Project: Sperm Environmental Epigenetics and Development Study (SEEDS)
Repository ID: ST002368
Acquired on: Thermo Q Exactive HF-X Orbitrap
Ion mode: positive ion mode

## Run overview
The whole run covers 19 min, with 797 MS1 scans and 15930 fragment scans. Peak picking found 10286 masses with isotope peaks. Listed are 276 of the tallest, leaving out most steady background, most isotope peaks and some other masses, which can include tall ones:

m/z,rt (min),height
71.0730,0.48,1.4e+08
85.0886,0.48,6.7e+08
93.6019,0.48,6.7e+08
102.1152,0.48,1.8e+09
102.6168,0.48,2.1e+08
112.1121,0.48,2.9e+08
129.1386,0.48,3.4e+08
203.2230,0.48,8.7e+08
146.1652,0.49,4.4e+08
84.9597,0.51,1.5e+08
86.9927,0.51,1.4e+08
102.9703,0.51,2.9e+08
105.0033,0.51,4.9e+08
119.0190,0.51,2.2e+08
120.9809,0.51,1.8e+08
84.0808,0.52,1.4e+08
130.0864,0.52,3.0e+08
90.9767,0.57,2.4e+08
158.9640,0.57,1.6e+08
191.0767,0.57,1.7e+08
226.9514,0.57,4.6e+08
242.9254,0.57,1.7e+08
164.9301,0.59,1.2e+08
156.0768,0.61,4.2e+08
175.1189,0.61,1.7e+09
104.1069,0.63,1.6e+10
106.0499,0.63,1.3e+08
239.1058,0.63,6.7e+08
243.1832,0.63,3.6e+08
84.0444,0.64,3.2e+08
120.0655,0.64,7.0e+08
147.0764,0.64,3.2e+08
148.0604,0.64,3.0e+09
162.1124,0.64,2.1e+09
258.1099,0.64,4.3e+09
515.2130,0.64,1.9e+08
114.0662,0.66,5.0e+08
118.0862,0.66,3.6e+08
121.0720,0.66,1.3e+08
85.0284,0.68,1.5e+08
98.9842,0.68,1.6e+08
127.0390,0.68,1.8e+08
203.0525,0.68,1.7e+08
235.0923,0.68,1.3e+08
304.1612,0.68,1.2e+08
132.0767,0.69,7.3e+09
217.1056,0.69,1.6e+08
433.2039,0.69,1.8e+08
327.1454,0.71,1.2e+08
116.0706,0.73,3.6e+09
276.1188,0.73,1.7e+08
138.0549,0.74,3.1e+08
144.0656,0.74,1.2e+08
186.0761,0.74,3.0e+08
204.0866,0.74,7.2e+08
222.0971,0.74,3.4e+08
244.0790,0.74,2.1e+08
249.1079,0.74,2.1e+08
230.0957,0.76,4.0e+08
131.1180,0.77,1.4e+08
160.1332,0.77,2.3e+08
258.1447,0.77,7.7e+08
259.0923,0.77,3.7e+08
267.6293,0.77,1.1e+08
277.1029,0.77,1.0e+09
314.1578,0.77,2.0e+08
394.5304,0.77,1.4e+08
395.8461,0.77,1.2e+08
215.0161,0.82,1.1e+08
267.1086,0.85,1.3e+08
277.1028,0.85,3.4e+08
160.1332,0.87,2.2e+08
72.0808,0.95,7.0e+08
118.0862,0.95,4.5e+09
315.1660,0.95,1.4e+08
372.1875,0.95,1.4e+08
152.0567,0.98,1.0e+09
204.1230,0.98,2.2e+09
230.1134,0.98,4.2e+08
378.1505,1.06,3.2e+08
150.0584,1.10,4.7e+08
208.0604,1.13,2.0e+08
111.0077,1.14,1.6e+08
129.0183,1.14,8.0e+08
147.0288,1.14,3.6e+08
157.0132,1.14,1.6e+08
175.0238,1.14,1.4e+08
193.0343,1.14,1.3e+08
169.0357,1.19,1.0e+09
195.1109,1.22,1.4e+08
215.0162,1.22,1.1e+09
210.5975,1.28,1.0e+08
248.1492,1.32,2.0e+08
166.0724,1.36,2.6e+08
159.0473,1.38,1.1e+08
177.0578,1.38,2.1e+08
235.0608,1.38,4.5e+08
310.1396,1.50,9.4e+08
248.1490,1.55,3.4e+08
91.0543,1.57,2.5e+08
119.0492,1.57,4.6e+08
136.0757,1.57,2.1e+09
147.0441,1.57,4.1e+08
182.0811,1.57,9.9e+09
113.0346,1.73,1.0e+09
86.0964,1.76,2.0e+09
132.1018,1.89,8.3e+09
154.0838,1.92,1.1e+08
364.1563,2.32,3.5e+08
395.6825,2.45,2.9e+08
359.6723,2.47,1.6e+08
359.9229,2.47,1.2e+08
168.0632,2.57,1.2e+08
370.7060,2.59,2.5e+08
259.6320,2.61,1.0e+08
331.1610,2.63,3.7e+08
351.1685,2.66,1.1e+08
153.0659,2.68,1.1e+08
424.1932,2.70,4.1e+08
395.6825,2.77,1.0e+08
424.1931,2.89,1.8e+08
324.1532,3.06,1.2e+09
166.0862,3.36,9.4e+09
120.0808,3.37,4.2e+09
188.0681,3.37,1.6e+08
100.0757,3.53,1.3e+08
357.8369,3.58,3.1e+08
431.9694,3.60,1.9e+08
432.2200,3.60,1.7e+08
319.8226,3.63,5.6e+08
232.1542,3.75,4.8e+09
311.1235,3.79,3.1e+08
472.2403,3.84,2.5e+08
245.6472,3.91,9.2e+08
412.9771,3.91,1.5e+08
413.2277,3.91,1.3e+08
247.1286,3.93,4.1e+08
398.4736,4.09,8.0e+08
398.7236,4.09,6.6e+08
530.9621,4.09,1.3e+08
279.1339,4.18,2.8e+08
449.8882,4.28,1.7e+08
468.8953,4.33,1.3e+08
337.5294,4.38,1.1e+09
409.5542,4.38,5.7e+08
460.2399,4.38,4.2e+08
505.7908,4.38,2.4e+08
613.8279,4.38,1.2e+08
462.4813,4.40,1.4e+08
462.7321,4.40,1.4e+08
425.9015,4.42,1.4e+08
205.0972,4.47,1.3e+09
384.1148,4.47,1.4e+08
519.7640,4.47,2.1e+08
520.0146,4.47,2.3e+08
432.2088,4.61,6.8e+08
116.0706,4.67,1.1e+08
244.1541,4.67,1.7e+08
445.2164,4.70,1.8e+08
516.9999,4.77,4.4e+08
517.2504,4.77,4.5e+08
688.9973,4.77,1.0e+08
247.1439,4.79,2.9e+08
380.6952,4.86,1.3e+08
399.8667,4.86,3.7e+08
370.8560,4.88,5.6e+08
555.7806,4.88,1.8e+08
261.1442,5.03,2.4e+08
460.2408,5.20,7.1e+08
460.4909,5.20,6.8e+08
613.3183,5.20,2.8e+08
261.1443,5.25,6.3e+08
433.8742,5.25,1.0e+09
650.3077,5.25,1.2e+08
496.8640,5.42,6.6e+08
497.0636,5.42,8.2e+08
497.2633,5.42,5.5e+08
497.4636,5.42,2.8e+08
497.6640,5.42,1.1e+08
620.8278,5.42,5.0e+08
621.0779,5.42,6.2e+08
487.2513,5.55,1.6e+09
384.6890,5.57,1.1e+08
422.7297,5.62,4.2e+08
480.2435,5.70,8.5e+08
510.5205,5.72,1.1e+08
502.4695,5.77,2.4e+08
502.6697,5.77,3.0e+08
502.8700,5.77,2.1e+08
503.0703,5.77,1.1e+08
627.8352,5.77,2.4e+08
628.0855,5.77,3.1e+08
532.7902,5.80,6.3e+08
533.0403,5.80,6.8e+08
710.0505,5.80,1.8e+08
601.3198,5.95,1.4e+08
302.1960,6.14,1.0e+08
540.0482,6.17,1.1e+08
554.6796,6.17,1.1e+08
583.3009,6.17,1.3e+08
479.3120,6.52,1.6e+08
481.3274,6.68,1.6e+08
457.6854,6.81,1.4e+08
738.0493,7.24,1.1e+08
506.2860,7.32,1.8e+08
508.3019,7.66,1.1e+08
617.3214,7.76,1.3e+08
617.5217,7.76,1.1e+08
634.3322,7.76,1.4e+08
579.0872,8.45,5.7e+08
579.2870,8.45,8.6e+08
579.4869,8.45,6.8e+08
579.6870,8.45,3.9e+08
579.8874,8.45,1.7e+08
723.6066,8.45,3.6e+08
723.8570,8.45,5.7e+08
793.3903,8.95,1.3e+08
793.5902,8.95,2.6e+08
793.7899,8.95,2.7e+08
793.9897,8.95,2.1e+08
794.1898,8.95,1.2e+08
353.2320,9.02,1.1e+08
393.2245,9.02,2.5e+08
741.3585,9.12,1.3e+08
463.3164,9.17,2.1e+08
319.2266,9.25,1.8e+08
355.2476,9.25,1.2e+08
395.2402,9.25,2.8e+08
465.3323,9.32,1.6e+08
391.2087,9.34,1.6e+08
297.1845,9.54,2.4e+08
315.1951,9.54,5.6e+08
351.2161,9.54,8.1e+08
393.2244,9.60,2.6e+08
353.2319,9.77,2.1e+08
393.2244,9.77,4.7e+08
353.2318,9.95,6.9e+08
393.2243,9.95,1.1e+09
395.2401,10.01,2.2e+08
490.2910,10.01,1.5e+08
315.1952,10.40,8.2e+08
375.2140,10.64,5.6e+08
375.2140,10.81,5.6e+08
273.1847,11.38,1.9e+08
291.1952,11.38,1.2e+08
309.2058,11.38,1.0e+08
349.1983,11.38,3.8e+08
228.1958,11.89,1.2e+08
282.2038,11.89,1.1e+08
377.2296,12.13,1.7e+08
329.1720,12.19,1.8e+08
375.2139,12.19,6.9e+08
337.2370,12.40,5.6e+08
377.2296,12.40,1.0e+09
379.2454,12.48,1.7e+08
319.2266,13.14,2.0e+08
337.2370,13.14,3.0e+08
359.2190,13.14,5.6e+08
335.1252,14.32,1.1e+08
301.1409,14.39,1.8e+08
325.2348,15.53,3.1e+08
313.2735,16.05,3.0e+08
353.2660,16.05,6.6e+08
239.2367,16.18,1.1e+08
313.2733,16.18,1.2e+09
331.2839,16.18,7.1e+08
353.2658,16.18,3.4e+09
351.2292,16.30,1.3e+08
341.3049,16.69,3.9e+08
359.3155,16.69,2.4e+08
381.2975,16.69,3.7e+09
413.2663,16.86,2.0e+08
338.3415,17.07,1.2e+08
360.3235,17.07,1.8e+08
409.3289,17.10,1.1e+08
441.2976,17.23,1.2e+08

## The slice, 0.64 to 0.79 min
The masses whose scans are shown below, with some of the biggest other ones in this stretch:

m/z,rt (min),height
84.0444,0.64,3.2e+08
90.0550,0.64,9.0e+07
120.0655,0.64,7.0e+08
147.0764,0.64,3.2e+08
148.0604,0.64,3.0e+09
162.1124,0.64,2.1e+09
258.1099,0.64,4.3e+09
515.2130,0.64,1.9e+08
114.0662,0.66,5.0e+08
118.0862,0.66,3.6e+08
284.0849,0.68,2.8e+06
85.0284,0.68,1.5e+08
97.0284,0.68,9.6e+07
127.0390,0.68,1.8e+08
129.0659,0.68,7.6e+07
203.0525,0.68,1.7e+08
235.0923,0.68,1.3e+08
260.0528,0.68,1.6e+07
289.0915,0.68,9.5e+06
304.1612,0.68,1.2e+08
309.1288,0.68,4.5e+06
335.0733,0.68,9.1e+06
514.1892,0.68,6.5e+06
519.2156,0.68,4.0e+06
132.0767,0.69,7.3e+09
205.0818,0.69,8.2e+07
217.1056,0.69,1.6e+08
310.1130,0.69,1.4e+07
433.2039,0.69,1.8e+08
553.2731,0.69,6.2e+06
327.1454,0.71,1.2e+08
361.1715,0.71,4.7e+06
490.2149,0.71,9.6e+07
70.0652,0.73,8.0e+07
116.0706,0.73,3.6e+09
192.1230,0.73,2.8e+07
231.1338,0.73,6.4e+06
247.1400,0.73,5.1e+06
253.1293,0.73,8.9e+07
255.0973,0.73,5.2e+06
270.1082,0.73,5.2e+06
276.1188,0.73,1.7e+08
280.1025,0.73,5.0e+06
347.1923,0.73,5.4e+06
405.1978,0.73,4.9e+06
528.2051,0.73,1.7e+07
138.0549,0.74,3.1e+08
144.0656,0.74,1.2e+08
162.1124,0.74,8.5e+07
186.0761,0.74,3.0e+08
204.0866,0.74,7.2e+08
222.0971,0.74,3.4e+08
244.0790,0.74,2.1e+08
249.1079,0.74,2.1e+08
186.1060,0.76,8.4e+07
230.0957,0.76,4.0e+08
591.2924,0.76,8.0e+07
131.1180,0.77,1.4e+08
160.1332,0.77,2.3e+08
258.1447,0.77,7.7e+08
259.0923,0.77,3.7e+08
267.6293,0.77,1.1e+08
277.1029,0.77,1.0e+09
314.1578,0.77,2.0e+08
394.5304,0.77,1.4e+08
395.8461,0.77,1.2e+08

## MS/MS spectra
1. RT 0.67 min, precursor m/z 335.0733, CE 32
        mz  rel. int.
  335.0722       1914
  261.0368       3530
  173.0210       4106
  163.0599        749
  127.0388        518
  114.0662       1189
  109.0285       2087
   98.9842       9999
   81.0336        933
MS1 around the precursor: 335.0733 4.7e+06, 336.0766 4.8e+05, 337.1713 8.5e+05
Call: Likely formula C9H19O11P ([M+H]+, ion C9H20O11P+). Class: Glycerophospholipids.
Possible structures for C9H19O11P [M+H]+ (probability):
- Glycerylphosphoinositol, O=P(O)(OCC(O)CO)OC1C(O)C(O)C(O)C(O)C1O (39%)
- O=P(O)(OCC(O)CO)OC1OC(CO)C(O)C(O)C1O (4%)
- O=P(O)(OC(CO)CO)OC1C(O)C(O)C(O)C(O)C1O (in silico) (3%)
- other (54%)
Peak assignments:
- 81.0336 C5H5O+
- 98.9842 H4O4P+
- 109.0285 C6H5O2+
- 127.0388 C6H7O3+
- 163.0599 C6H11O5+
- 173.0210 C3H10O6P+
- 261.0368 C6H14O9P+ loss of C3H6O2
- 335.0722 precursor

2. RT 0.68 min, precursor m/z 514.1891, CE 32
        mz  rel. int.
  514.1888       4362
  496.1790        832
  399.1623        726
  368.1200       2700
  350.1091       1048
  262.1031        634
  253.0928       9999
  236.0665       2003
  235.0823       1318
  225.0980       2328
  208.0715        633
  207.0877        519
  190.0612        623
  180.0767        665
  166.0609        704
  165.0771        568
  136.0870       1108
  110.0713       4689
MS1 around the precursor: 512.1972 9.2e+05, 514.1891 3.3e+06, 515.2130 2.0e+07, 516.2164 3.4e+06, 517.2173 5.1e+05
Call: Likely formula C19H27N7O10 ([M+H]+, ion C19H28N7O10+). Class: Polypeptides.
Possible structures for C19H27N7O10 [M+H]+ (probability):
- NC(=O)CCC(NC(=O)C(CC(=O)O)NC(=O)C(Cc1cnc[nH]1)NC(=O)C(N)CC(=O)O)C(=O)O (in silico) (19%)
- other (81%)
Peak assignments:
- 110.0713 C5H8N3+
- 136.0870 C7H10N3+
- 165.0771 C7H9N4O+
- 166.0609 C7H8N3O2+
- 180.0767 C8H10N3O2+
- 190.0612 C9H8N3O2+
- 207.0877 C9H11N4O2+
- 208.0715 C9H10N3O3+
- 236.0665 C10H10N3O4+
- 262.1031 C9H16N3O6+
- 368.1200 C14H18N5O7+
- 399.1623 C15H23N6O7+
- 496.1790 C19H26N7O9+ loss of H2O
- 514.1888 precursor

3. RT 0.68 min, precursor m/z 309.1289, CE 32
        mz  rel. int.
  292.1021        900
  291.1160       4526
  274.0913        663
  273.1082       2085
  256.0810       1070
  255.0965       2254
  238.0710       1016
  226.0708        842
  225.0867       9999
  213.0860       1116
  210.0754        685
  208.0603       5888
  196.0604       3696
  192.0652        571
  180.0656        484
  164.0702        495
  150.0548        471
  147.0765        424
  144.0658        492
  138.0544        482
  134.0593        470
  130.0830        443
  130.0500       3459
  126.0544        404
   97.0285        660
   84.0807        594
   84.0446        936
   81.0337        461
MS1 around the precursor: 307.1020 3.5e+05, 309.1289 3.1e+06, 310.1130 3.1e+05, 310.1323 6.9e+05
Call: Likely formula C11H20N2O8 ([M+H]+, ion C11H21N2O8+). Class: Carboxylic acids and derivatives.
Possible structures for C11H20N2O8 [M+H]+ (probability):
- NC(=O)CCC(NCC(=O)C(O)C(O)C(O)CO)C(=O)O (11%)
- NC(=O)CCC(NC(C=O)C(O)C(O)C(O)CO)C(=O)O (in silico) (11%)
- NC(CCC(=O)NC(C=O)C(O)C(O)C(O)CO)C(=O)O (4%)
- other (74%)
Peak assignments:
- 81.0337 C5H5O+
- 84.0446 C4H6NO+
- 84.0807 C5H10N+
- 97.0285 C5H5O2+
- 126.0544 C6H8NO2+
- 130.0500 C5H8NO3+
- 134.0593 C8H8NO+
- 138.0544 C7H8NO2+
- 144.0658 C6H10NO3+
- 147.0765 C5H11N2O3+
- 150.0548 C8H8NO2+
- 164.0702 C9H10NO2+
- 180.0656 C9H10NO3+
- 192.0652 C10H10NO3+
- 196.0604 C9H10NO4+
- 208.0603 C10H10NO4+
- 210.0754 C10H12NO4+
- 225.0867 C10H13N2O4+
- 226.0708 C10H12NO5+
- 238.0710 C11H12NO5+
- 256.0810 C11H14NO6+ loss of 2 H2O + NH3
- 273.1082 C11H17N2O6+ loss of 2 H2O
- 274.0913 C11H16NO7+ loss of H2O + NH3
- 292.1021 C11H18NO8+ loss of NH3

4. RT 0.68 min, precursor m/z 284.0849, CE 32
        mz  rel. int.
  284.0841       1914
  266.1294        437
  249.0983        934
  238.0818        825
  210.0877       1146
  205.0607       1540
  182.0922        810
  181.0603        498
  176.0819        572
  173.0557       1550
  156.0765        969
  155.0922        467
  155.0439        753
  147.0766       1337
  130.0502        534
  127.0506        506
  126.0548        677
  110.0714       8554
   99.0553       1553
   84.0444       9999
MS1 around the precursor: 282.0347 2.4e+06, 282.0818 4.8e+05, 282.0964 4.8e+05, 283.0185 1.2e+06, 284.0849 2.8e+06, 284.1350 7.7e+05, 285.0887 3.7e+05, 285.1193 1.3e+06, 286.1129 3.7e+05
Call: The ion is C6H14N5O8+. Possibly formed in the source.
Peak assignments:
- 84.0444 C4H6NO+
- 99.0553 C4H7N2O+
- 110.0714 C5H8N3+
- 127.0506 C5H7N2O2+
- 147.0766 C5H11N2O3+
- 284.0841 precursor

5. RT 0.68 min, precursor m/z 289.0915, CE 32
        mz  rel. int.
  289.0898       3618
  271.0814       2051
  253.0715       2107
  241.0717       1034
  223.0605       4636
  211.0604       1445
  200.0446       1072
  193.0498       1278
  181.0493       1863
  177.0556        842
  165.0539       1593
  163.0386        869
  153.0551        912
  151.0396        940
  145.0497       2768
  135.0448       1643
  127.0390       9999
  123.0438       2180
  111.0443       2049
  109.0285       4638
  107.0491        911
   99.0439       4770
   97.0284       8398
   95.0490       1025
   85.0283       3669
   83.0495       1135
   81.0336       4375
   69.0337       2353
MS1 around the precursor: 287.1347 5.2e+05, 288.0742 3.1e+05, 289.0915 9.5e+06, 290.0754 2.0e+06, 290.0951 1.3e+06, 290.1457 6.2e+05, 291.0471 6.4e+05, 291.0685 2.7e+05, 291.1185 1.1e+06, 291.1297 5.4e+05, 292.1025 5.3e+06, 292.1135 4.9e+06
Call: The ion is C12H17O8+.
Peak assignments:
- 69.0337 C4H5O+
- 81.0336 C5H5O+
- 83.0495 C5H7O+
- 85.0283 C4H5O2+
- 95.0490 C6H7O+
- 97.0284 C5H5O2+
- 99.0439 C5H7O2+
- 107.0491 C7H7O+
- 109.0285 C6H5O2+
- 111.0443 C6H7O2+
- 123.0438 C7H7O2+
- 127.0390 C6H7O3+
- 135.0448 C8H7O2+
- 145.0497 C6H9O4+
- 151.0396 C8H7O3+
- 153.0551 C8H9O3+
- 163.0386 C9H7O3+
- 165.0539 C9H9O3+
- 177.0556 C10H9O3+
- 181.0493 C9H9O4+
- 193.0498 C10H9O4+
- 211.0604 C10H11O5+ loss of C2H6O3
- 223.0605 C11H11O5+
- 241.0717 C11H13O6+ loss of CH4O2
- 253.0715 C12H13O6+ loss of 2 H2O
- 271.0814 C12H15O7+ loss of H2O
- 289.0898 precursor

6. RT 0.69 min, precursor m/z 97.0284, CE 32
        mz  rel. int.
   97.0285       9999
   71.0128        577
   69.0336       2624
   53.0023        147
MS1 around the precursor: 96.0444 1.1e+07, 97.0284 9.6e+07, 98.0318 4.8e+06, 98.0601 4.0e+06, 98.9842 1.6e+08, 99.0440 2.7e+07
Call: The ion is C5H5O2+. Possibly formed in the source.
Peak assignments:
- 53.0023 C3HO+ loss of C2H4O
- 69.0336 C4H5O+ loss of CO
- 71.0128 C3H3O2+ loss of C2H2
- 97.0285 precursor

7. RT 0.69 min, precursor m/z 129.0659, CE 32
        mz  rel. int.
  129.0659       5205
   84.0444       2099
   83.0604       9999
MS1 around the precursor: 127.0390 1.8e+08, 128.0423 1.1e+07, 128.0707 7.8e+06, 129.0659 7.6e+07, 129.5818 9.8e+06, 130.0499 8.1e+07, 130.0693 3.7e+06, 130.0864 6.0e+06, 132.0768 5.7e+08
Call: The ion is C5H9N2O2+. Class: Carboxylic acids and derivatives.
Peak assignments:
- 83.0604 C4H7N2+ loss of CH2O2
- 84.0444 C4H6NO+ loss of CH3NO
- 129.0659 precursor

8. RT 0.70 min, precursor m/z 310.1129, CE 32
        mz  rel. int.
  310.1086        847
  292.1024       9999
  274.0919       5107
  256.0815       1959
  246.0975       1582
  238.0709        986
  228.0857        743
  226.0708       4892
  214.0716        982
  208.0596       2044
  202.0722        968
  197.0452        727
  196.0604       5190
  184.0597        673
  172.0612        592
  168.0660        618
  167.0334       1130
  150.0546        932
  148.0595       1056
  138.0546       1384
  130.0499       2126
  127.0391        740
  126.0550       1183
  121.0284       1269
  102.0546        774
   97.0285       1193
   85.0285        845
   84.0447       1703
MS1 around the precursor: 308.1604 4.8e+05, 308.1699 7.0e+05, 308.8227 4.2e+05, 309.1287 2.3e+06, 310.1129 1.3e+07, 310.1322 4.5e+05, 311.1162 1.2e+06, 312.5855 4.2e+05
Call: Likely formula C11H19NO9 ([M+H]+, ion C11H20NO9+).
Possible structures for C11H19NO9 [M+H]+ (probability):
- O=CC(NC(CCC(=O)O)C(=O)O)C(O)C(O)C(O)CO (9%)
- 4-amino-6,8,9,10,11-pentahydroxy-5,7-dioxoundecanoic acid, NC(CCC(=O)O)C(=O)C(O)C(=O)C(O)C(O)C(O)CO (5%)
- other (86%)
Peak assignments:
- 84.0447 C4H6NO+
- 85.0285 C4H5O2+
- 97.0285 C5H5O2+
- 102.0546 C4H8NO2+
- 121.0284 C7H5O2+
- 126.0550 C6H8NO2+
- 127.0391 C6H7O3+
- 130.0499 C5H8NO3+
- 138.0546 C7H8NO2+
- 150.0546 C8H8NO2+
- 167.0334 C8H7O4+
- 168.0660 C8H10NO3+
- 172.0612 C7H10NO4+
- 184.0597 C8H10NO4+
- 196.0604 C9H10NO4+
- 197.0452 C9H9O5+
- 208.0596 C10H10NO4+
- 214.0716 C9H12NO5+
- 226.0708 C10H12NO5+
- 238.0709 C11H12NO5+
- 246.0975 C10H16NO6+ loss of CH2O2 + H2O
- 256.0815 C11H14NO6+ loss of 3 H2O
- 274.0919 C11H16NO7+ loss of 2 H2O
- 292.1024 C11H18NO8+ loss of H2O

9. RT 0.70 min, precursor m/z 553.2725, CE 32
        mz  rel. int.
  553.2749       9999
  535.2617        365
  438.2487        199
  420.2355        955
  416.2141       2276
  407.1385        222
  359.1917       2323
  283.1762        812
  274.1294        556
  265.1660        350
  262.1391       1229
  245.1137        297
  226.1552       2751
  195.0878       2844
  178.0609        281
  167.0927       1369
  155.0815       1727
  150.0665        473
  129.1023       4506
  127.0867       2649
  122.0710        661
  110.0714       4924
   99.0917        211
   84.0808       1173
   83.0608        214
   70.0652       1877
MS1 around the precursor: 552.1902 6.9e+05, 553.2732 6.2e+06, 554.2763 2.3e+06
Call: Likely formula C23H36N8O8 ([M+H]+, ion C23H37N8O8+). Class: Polypeptides.
Peak assignments:
- 70.0652 C4H8N+
- 83.0608 C4H7N2+
- 84.0808 C5H10N+
- 99.0917 C5H11N2+
- 110.0714 C5H8N3+
- 122.0710 C6H8N3+
- 127.0867 C6H11N2O+
- 129.1023 C6H13N2O+
- 150.0665 C7H8N3O+
- 155.0815 C7H11N2O2+
- 167.0927 C7H11N4O+
- 178.0609 C8H8N3O2+
- 195.0878 C8H11N4O2+
- 226.1552 C11H20N3O2+
- 245.1137 C10H17N2O5+
- 262.1391 C10H20N3O5+
- 265.1660 C13H21N4O2+
- 416.2141 C17H30N5O7+
- 535.2617 C23H35N8O7+ loss of H2O
- 553.2749 precursor

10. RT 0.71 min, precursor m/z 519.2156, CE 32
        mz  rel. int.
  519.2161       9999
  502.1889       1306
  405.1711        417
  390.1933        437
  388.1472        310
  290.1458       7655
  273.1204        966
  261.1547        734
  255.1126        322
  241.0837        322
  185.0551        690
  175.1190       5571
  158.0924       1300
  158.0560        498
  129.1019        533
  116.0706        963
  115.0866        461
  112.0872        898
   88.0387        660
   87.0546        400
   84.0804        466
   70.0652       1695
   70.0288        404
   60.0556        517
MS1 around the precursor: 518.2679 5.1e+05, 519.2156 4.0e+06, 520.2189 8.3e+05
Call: Likely formula C18H30N8O10 ([M+H]+, ion C18H31N8O10+).
Possible structures for C18H30N8O10 [M+H]+ (probability):
- N=C(N)NCCCC(NC(=O)C(CC(=O)O)NC(=O)C(CC(=O)O)NC(=O)C(N)CC(N)=O)C(=O)O (in silico) (7%)
- N=C(N)NCCCC(NC(=O)CC(NC(=O)C(CC(=O)O)NC(=O)C(N)CC(N)=O)C(=O)O)C(=O)O (in silico) (3%)
- other (90%)
Peak assignments:
- 70.0288 C3H4NO+
- 70.0652 C4H8N+
- 84.0804 C5H10N+
- 87.0546 C3H7N2O+
- 88.0387 C3H6NO2+
- 112.0872 C5H10N3+
- 115.0866 C5H11N2O+
- 116.0706 C5H10NO2+
- 129.1019 C6H13N2O+
- 158.0560 C5H8N3O3+
- 158.0924 C6H12N3O2+
- 175.1190 C6H15N4O2+
- 185.0551 C7H9N2O4+
- 241.0837 C11H9N6O+
- 290.1458 C10H20N5O5+
- 388.1472 C14H22N5O8+
- 502.1889 C18H28N7O10+ loss of NH3
- 519.2161 precursor

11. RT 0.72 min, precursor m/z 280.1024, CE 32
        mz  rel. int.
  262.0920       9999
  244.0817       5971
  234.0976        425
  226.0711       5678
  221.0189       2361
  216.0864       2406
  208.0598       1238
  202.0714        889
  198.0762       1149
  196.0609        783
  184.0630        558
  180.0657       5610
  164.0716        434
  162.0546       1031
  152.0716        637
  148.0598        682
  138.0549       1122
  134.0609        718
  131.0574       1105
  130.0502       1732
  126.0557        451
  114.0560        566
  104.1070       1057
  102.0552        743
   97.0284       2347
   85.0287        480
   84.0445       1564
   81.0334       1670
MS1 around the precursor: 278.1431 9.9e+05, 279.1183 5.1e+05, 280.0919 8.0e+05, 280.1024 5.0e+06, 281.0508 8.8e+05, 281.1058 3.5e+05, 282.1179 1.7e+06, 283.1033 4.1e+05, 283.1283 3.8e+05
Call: Likely formula C10H17NO8 ([M+H]+, ion C10H18NO8+). Class: Carboxylic acids and derivatives.
Possible structures for C10H17NO8 [M+H]+ (probability):
- O=C(O)CCC(NCC1(O)OCC(O)C1O)C(=O)O (in silico) (7%)
- O=C(O)CCC(NCC(=O)C(O)C(O)CO)C(=O)O (in silico) (4%)
- NC(CCC(=O)O)C(=O)OCC1OC(O)C(O)C1O (4%)
- other (85%)
Peak assignments:
- 81.0334 C5H5O+
- 84.0445 C4H6NO+
- 85.0287 C4H5O2+
- 97.0284 C5H5O2+
- 102.0552 C4H8NO2+
- 104.1070 C5H14NO+
- 114.0560 C5H8NO2+
- 126.0557 C6H8NO2+
- 130.0502 C5H8NO3+
- 134.0609 C8H8NO+
- 138.0549 C7H8NO2+
- 148.0598 C5H10NO4+
- 152.0716 C8H10NO2+
- 162.0546 C9H8NO2+
- 164.0716 C9H10NO2+
- 180.0657 C9H10NO3+
- 196.0609 C9H10NO4+
- 198.0762 C9H12NO4+
- 202.0714 C8H12NO5+ loss of C2H6O3
- 208.0598 C10H10NO4+
- 216.0864 C9H14NO5+ loss of CH2O2 + H2O
- 226.0711 C10H12NO5+ loss of 3 H2O
- 234.0976 C9H16NO6+ loss of CH2O2
- 244.0817 C10H14NO6+ loss of 2 H2O
- 262.0920 C10H16NO7+ loss of H2O

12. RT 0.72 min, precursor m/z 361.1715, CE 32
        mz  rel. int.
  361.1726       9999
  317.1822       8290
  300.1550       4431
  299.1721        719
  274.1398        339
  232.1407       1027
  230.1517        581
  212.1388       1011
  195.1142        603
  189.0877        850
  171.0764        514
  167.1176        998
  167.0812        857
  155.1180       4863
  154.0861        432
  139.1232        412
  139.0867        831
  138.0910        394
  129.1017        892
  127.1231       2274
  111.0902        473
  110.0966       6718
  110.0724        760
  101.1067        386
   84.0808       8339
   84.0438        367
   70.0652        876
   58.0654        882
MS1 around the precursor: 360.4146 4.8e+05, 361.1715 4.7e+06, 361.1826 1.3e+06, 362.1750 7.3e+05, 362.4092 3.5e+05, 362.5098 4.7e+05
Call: Likely formula C14H24N4O7 ([M+H]+, ion C14H25N4O7+).
Peak assignments:
- 58.0654 C3H8N+
- 70.0652 C4H8N+
- 84.0438 C4H6NO+
- 84.0808 C5H10N+
- 101.1067 C5H13N2+
- 110.0966 C7H12N+
- 127.1231 C7H15N2+
- 129.1017 C6H13N2O+
- 138.0910 C8H12NO+
- 139.0867 C7H11N2O+
- 139.1232 C8H15N2+
- 154.0861 C8H12NO2+
- 155.1180 C8H15N2O+
- 167.0812 C8H11N2O2+
- 167.1176 C9H15N2O+
- 171.0764 C7H11N2O3+
- 189.0877 C7H13N2O4+
- 212.1388 C10H18N3O2+
- 274.1398 C11H20N3O5+ loss of C3H5NO2
- 299.1721 C13H23N4O4+ loss of CH2O3
- 300.1550 C13H22N3O5+ loss of CH3NO2
- 317.1822 C13H25N4O5+ loss of CO2
- 361.1726 precursor

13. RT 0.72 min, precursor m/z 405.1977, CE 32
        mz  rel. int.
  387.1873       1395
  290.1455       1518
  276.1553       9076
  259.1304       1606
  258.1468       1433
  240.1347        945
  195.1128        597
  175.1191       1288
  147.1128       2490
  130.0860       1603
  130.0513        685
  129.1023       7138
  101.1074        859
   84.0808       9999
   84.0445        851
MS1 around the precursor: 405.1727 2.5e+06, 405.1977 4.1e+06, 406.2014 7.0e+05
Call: Likely formula C16H28N4O8 ([M+H]+, ion C16H29N4O8+). Class: Carboxylic acids and derivatives.
Peak assignments:
- 84.0445 C4H6NO+
- 84.0808 C5H10N+
- 101.1074 C5H13N2+
- 129.1023 C6H13N2O+
- 130.0860 C6H12NO2+
- 147.1128 C6H15N2O2+
- 175.1191 C6H15N4O2+
- 195.1128 C10H15N2O2+
- 240.1347 C11H18N3O3+
- 276.1553 C11H22N3O5+
- 387.1873 C16H27N4O7+ loss of H2O

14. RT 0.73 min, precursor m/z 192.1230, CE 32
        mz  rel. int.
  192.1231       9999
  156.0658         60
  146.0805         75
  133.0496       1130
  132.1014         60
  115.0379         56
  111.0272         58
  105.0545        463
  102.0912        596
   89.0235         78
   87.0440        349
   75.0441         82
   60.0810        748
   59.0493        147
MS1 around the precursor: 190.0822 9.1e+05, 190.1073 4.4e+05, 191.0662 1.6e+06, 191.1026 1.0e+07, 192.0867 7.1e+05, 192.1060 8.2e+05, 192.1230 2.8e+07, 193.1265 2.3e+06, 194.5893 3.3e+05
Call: Likely formula C8H18NO4 ([M]+, ion C8H18NO4+).
Possible structures for C8H18NO4 [M]+ (probability):
- COC(C(=O)O)C(O)C[N+](C)(C)C (in silico) (15%)
- COC(=O)C(O)C(O)C[N+](C)(C)C (in silico) (4%)
- other (81%)
Peak assignments:
- 59.0493 C3H7O+
- 60.0810 C3H10N+
- 75.0441 C3H7O2+
- 87.0440 C4H7O2+
- 89.0235 C3H5O3+
- 102.0912 C5H12NO+ loss of C3H6O3
- 105.0545 C4H9O3+ loss of C4H9NO
- 132.1014 C6H14NO2+ loss of C2H4O2
- 133.0496 C5H9O4+ loss of C3H9N
- 146.0805 C6H12NO3+ loss of C2H6O
- 192.1231 precursor

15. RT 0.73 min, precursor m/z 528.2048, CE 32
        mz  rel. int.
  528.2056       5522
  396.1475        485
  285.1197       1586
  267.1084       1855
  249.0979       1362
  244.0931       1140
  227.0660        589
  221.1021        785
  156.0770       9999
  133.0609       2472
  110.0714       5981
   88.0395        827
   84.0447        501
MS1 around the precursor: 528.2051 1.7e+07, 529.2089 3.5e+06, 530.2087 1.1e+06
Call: Likely formula C20H29N7O10 ([M+H]+, ion C20H30N7O10+). Class: Polypeptides.
Possible structures for C20H29N7O10 [M+H]+ (probability):
- NC(=O)CCC(NC(=O)C(N)CC(=O)O)C(=O)NC(CCC(=O)O)C(=O)NC(Cc1cnc[nH]1)C(=O)O (in silico) (21%)
- other (79%)
Peak assignments:
- 84.0447 C4H6NO+
- 88.0395 C3H6NO2+
- 110.0714 C5H8N3+
- 133.0609 C4H9N2O3+
- 156.0770 C6H10N3O2+
- 221.1021 C9H17O6+
- 227.0660 C9H11N2O5+
- 244.0931 C9H14N3O5+
- 285.1197 C11H17N4O5+
- 396.1475 C11H22N7O9+
- 528.2056 precursor

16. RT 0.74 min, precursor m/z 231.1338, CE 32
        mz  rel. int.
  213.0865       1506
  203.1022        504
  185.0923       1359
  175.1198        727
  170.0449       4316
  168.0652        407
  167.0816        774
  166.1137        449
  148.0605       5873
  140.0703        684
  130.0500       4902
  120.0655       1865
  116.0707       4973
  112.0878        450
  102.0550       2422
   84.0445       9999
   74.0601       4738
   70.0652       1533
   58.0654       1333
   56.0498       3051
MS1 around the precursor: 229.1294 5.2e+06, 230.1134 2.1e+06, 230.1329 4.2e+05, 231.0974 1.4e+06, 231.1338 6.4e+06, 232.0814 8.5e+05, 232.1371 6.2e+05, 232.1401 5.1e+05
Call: The ion is C10H19N2O4+. Class: Carboxylic acids and derivatives.
Possible structures for C5H9NO2 [2M+H]+ (probability):
- Proline, O=C(O)C1CCCN1 (10%)
- other (90%)
Peak assignments:
- 56.0498 C3H6N+
- 58.0654 C3H8N+
- 70.0652 C4H8N+
- 74.0601 C3H8NO+
- 84.0445 C4H6NO+
- 102.0550 C4H8NO2+
- 116.0707 C5H10NO2+
- 120.0655 C4H10NO3+
- 130.0500 C5H8NO3+
- 140.0703 C7H10NO2+ loss of C3H9NO2
- 148.0605 C5H10NO4+ loss of C5H9N
- 167.0816 C8H11N2O2+
- 168.0652 C8H10NO3+
- 185.0923 C8H13N2O3+ loss of C2H6O
- 203.1022 C8H15N2O4+ loss of C2H4

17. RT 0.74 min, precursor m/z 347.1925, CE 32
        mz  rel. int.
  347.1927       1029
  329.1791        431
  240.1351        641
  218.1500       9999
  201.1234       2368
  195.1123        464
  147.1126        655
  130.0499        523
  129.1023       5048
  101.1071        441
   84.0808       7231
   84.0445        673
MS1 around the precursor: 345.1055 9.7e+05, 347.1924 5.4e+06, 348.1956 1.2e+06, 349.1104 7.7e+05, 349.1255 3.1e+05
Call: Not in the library, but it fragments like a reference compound (NC(CCCCNC(=O)CCC(N)C(=O)O)C(=O)O) offset by +71.0371 = +C3H5NO. So [M+H]+ of C14H26N4O6. The scaffold is a hypothesis.
Peak assignments:
- 84.0445 C4H6NO+
- 84.0808 C5H10N+
- 101.1071 C5H13N2+
- 129.1023 C6H13N2O+
- 130.0499 C5H8NO3+
- 147.1126 C6H15N2O2+
- 195.1123 C10H15N2O2+
- 201.1234 C9H17N2O3+
- 218.1500 C9H20N3O3+
- 240.1351 C11H18N3O3+
- 347.1927 precursor

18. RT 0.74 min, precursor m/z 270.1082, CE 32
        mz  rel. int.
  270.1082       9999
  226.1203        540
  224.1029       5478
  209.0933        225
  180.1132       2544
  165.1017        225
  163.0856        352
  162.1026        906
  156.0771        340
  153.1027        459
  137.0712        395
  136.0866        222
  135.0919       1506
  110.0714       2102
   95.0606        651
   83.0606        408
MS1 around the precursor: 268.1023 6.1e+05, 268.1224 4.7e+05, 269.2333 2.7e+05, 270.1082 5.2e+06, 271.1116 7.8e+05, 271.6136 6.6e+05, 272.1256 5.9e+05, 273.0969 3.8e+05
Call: Likely formula C11H15N3O5 ([M+H]+, ion C11H16N3O5+). Class: Carboxylic acids and derivatives.
Peak assignments:
- 83.0606 C4H7N2+
- 95.0606 C5H7N2+
- 110.0714 C5H8N3+
- 135.0919 C8H11N2+
- 136.0866 C7H10N3+
- 137.0712 C7H9N2O+
- 153.1027 C8H13N2O+
- 156.0771 C6H10N3O2+
- 162.1026 C9H12N3+
- 165.1017 C9H13N2O+
- 180.1132 C9H14N3O+ loss of C2H2O4
- 224.1029 C10H14N3O3+ loss of CH2O2
- 270.1082 precursor

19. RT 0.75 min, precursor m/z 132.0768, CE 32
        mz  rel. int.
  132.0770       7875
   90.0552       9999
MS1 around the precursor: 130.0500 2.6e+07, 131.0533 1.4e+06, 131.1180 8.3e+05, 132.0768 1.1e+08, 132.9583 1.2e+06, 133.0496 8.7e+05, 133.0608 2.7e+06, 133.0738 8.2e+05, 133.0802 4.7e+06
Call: Likely formula C4H9N3O2 ([M+H]+, ion C4H10N3O2+). Class: Carboxylic acids and derivatives. A better scan would help confirm this.
Possible structures for C4H9N3O2 [M+H]+ (probability):
- Creatine, CN(CC(=O)O)C(=N)N (32%)
- 2-carbamimidamidopropanoic acid, CC(NC(=N)N)C(=O)O (3%)
- other (65%)
Peak assignments:
- 90.0552 C3H8NO2+ loss of CH2N2
- 132.0770 precursor

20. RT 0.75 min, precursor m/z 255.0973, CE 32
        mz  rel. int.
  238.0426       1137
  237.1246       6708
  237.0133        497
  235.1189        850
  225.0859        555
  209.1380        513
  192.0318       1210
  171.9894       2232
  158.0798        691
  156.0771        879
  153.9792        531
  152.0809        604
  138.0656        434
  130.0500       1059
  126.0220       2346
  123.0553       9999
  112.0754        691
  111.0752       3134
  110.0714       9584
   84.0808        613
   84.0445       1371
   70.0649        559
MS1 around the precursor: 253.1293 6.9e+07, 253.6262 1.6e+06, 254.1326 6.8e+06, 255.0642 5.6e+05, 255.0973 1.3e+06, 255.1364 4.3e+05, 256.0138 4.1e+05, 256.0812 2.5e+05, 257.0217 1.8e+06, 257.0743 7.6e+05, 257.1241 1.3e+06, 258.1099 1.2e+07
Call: Likely Nicotinamide riboside, NC(=O)c1ccc[n+](C2OC(CO)C(O)C2O)c1 or a close isomer (C11H15N2O5, [M]+).

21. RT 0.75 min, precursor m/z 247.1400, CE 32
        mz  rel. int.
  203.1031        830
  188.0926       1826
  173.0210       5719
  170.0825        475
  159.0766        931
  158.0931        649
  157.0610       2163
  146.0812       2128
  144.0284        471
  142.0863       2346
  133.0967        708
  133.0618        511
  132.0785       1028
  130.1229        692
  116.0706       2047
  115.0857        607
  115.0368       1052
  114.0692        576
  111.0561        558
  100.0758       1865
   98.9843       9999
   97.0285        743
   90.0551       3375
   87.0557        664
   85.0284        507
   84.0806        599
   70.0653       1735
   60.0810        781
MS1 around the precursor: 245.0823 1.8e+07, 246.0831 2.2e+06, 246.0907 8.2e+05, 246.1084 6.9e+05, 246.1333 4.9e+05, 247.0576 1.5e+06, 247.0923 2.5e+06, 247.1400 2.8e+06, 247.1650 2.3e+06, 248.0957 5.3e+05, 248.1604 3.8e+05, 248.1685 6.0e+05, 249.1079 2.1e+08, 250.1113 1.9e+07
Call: Likely formula C9H18N4O4 ([M+H]+, ion C9H19N4O4+). Class: Carboxylic acids and derivatives. A better scan would help confirm this. The spectrum may be mixed.
Peak assignments:
- 60.0810 C3H10N+
- 70.0653 C4H8N+
- 84.0806 C5H10N+
- 85.0284 C4H5O2+
- 87.0557 C3H7N2O+
- 90.0551 C3H8NO2+
- 97.0285 C5H5O2+
- 100.0758 C5H10NO+
- 111.0561 C5H7N2O+
- 115.0857 C5H11N2O+
- 116.0706 C5H10NO2+
- 130.1229 C7H16NO+
- 133.0618 C4H9N2O3+
- 133.0967 C5H13N2O2+
- 142.0863 C7H12NO2+
- 144.0284 C5H6NO4+
- 146.0812 C6H12NO3+
- 157.0610 C6H9N2O3+ loss of C3H10N2O
- 158.0931 C6H12N3O2+ loss of C3H7NO2
- 159.0766 C6H11N2O3+ loss of C3H8N2O
- 188.0926 C8H14NO4+ loss of CH5N3
- 203.1031 C8H15N2O4+ loss of CH4N2

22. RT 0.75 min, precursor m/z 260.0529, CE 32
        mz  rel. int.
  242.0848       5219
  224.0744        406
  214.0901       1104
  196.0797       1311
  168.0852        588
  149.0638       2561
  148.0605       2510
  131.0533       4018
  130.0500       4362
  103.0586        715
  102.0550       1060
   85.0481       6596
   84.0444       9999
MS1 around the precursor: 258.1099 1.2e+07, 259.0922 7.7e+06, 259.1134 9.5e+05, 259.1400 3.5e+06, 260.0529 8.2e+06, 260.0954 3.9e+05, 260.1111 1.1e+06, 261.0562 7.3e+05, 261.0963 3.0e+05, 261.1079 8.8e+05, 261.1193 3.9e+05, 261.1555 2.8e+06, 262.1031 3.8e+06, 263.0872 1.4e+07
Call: The ion is C6H15NO8P+. A better scan would help confirm this.

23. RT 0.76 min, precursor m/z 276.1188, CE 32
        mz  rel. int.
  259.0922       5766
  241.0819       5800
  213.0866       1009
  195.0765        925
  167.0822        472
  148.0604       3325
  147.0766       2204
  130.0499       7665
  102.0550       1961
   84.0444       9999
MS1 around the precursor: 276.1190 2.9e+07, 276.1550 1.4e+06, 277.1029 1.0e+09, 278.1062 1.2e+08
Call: The ion is C10H18N3O6+. Class: Carboxylic acids and derivatives.
Peak assignments:
- 84.0444 C4H6NO+
- 102.0550 C4H8NO2+
- 130.0499 C5H8NO3+
- 147.0766 C5H11N2O3+
- 148.0604 C5H10NO4+
- 167.0822 C8H11N2O2+
- 195.0765 C9H11N2O3+
- 213.0866 C9H13N2O4+ loss of CH5NO2
- 241.0819 C10H13N2O5+ loss of H2O + NH3
- 259.0922 C10H15N2O6+ loss of NH3

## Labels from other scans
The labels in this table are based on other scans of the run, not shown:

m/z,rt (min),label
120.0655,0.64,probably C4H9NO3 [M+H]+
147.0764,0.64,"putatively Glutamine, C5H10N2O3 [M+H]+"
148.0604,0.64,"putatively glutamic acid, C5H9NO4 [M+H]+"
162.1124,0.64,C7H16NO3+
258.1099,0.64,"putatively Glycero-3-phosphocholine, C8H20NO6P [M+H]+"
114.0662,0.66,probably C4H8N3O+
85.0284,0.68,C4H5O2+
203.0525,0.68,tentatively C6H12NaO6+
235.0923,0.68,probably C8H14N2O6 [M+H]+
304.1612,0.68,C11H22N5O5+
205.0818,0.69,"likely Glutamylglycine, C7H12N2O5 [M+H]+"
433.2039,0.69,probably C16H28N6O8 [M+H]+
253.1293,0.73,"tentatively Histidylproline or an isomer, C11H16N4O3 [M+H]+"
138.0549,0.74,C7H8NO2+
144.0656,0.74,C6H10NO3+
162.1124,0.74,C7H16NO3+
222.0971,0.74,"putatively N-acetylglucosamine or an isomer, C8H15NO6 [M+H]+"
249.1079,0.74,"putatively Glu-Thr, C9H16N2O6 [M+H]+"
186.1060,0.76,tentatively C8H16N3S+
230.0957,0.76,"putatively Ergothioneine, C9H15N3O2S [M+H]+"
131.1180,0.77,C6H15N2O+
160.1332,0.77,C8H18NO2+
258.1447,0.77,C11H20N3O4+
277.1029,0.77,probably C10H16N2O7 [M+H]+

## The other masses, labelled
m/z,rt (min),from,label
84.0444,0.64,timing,probably [M+H-2H2O]+ of the molecule that gives 120.0655 (C4H9NO3)
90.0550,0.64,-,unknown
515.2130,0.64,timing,probably [2M+H]+ of the molecule that gives 258.1099 (putatively Glycero-3-phosphocholine)
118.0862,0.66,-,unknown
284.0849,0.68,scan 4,probably C6H14N5O8+
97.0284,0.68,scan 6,C5H5O2+
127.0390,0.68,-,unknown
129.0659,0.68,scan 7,C5H9N2O2+
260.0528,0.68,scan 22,probably C6H15NO8P+
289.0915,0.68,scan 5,C12H17O8+
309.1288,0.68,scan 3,probably C11H20N2O8 [M+H]+
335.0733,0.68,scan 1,probably C9H19O11P [M+H]+
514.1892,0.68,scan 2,probably C19H27N7O10 [M+H]+
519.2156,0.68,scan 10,probably C18H30N8O10 [M+H]+
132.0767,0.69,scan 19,probably C4H9N3O2 [M+H]+
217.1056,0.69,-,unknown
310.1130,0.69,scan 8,probably C11H19NO9 [M+H]+
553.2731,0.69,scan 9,probably C23H36N8O8 [M+H]+
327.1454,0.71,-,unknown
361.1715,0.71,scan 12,probably C14H24N4O7 [M+H]+
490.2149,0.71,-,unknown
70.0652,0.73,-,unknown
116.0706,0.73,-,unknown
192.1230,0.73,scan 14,probably C8H18NO4 [M]+
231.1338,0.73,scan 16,C10H19N2O4+
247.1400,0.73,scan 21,probably C9H18N4O4 [M+H]+ (the spectrum may be mixed)
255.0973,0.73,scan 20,"likely Nicotinamide riboside or an isomer, C11H15N2O5 [M]+"
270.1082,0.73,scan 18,probably C11H15N3O5 [M+H]+
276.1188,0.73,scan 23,C10H18N3O6+
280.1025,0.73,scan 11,probably C10H17NO8 [M+H]+
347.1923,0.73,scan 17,probably C14H26N4O6 [M+H]+
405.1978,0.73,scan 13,probably C16H28N4O8 [M+H]+
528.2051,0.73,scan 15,probably C20H29N7O10 [M+H]+
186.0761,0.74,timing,probably [M+H-2H2O]+ of the molecule that gives 222.0971 (putatively N-acetylglucosamine or an isomer)
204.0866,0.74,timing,probably [M+H-H2O]+ of the molecule that gives 222.0971 (putatively N-acetylglucosamine or an isomer)
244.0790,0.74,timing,probably [M+Na]+ of the molecule that gives 222.0971 (putatively N-acetylglucosamine or an isomer)
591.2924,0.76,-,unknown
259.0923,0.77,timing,probably [M+H-H2O]+ of the molecule that gives 277.1029 (C10H16N2O7)
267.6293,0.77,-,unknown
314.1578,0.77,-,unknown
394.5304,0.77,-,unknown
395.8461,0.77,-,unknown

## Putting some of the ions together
- At 0.64 min, 2 masses probably come from one molecule, putatively Glycero-3-phosphocholine (C8H20NO6P): 258.1099 [M+H]+ and 515.2130 [2M+H]+.
- At 0.64 min, 2 masses probably come from one molecule, C4H9NO3: 120.0655 [M+H]+ and 84.0444 [M+H-2H2O]+.
- At 0.74 min, 4 masses probably come from one molecule, putatively N-acetylglucosamine or an isomer (C8H15NO6): 222.0971 [M+H]+, 244.0790 [M+Na]+, 204.0866 [M+H-H2O]+ and 186.0761 [M+H-2H2O]+.
- At 0.77 min, 2 masses probably come from one molecule, C10H16N2O7: 277.1029 [M+H]+ and 259.0923 [M+H-H2O]+.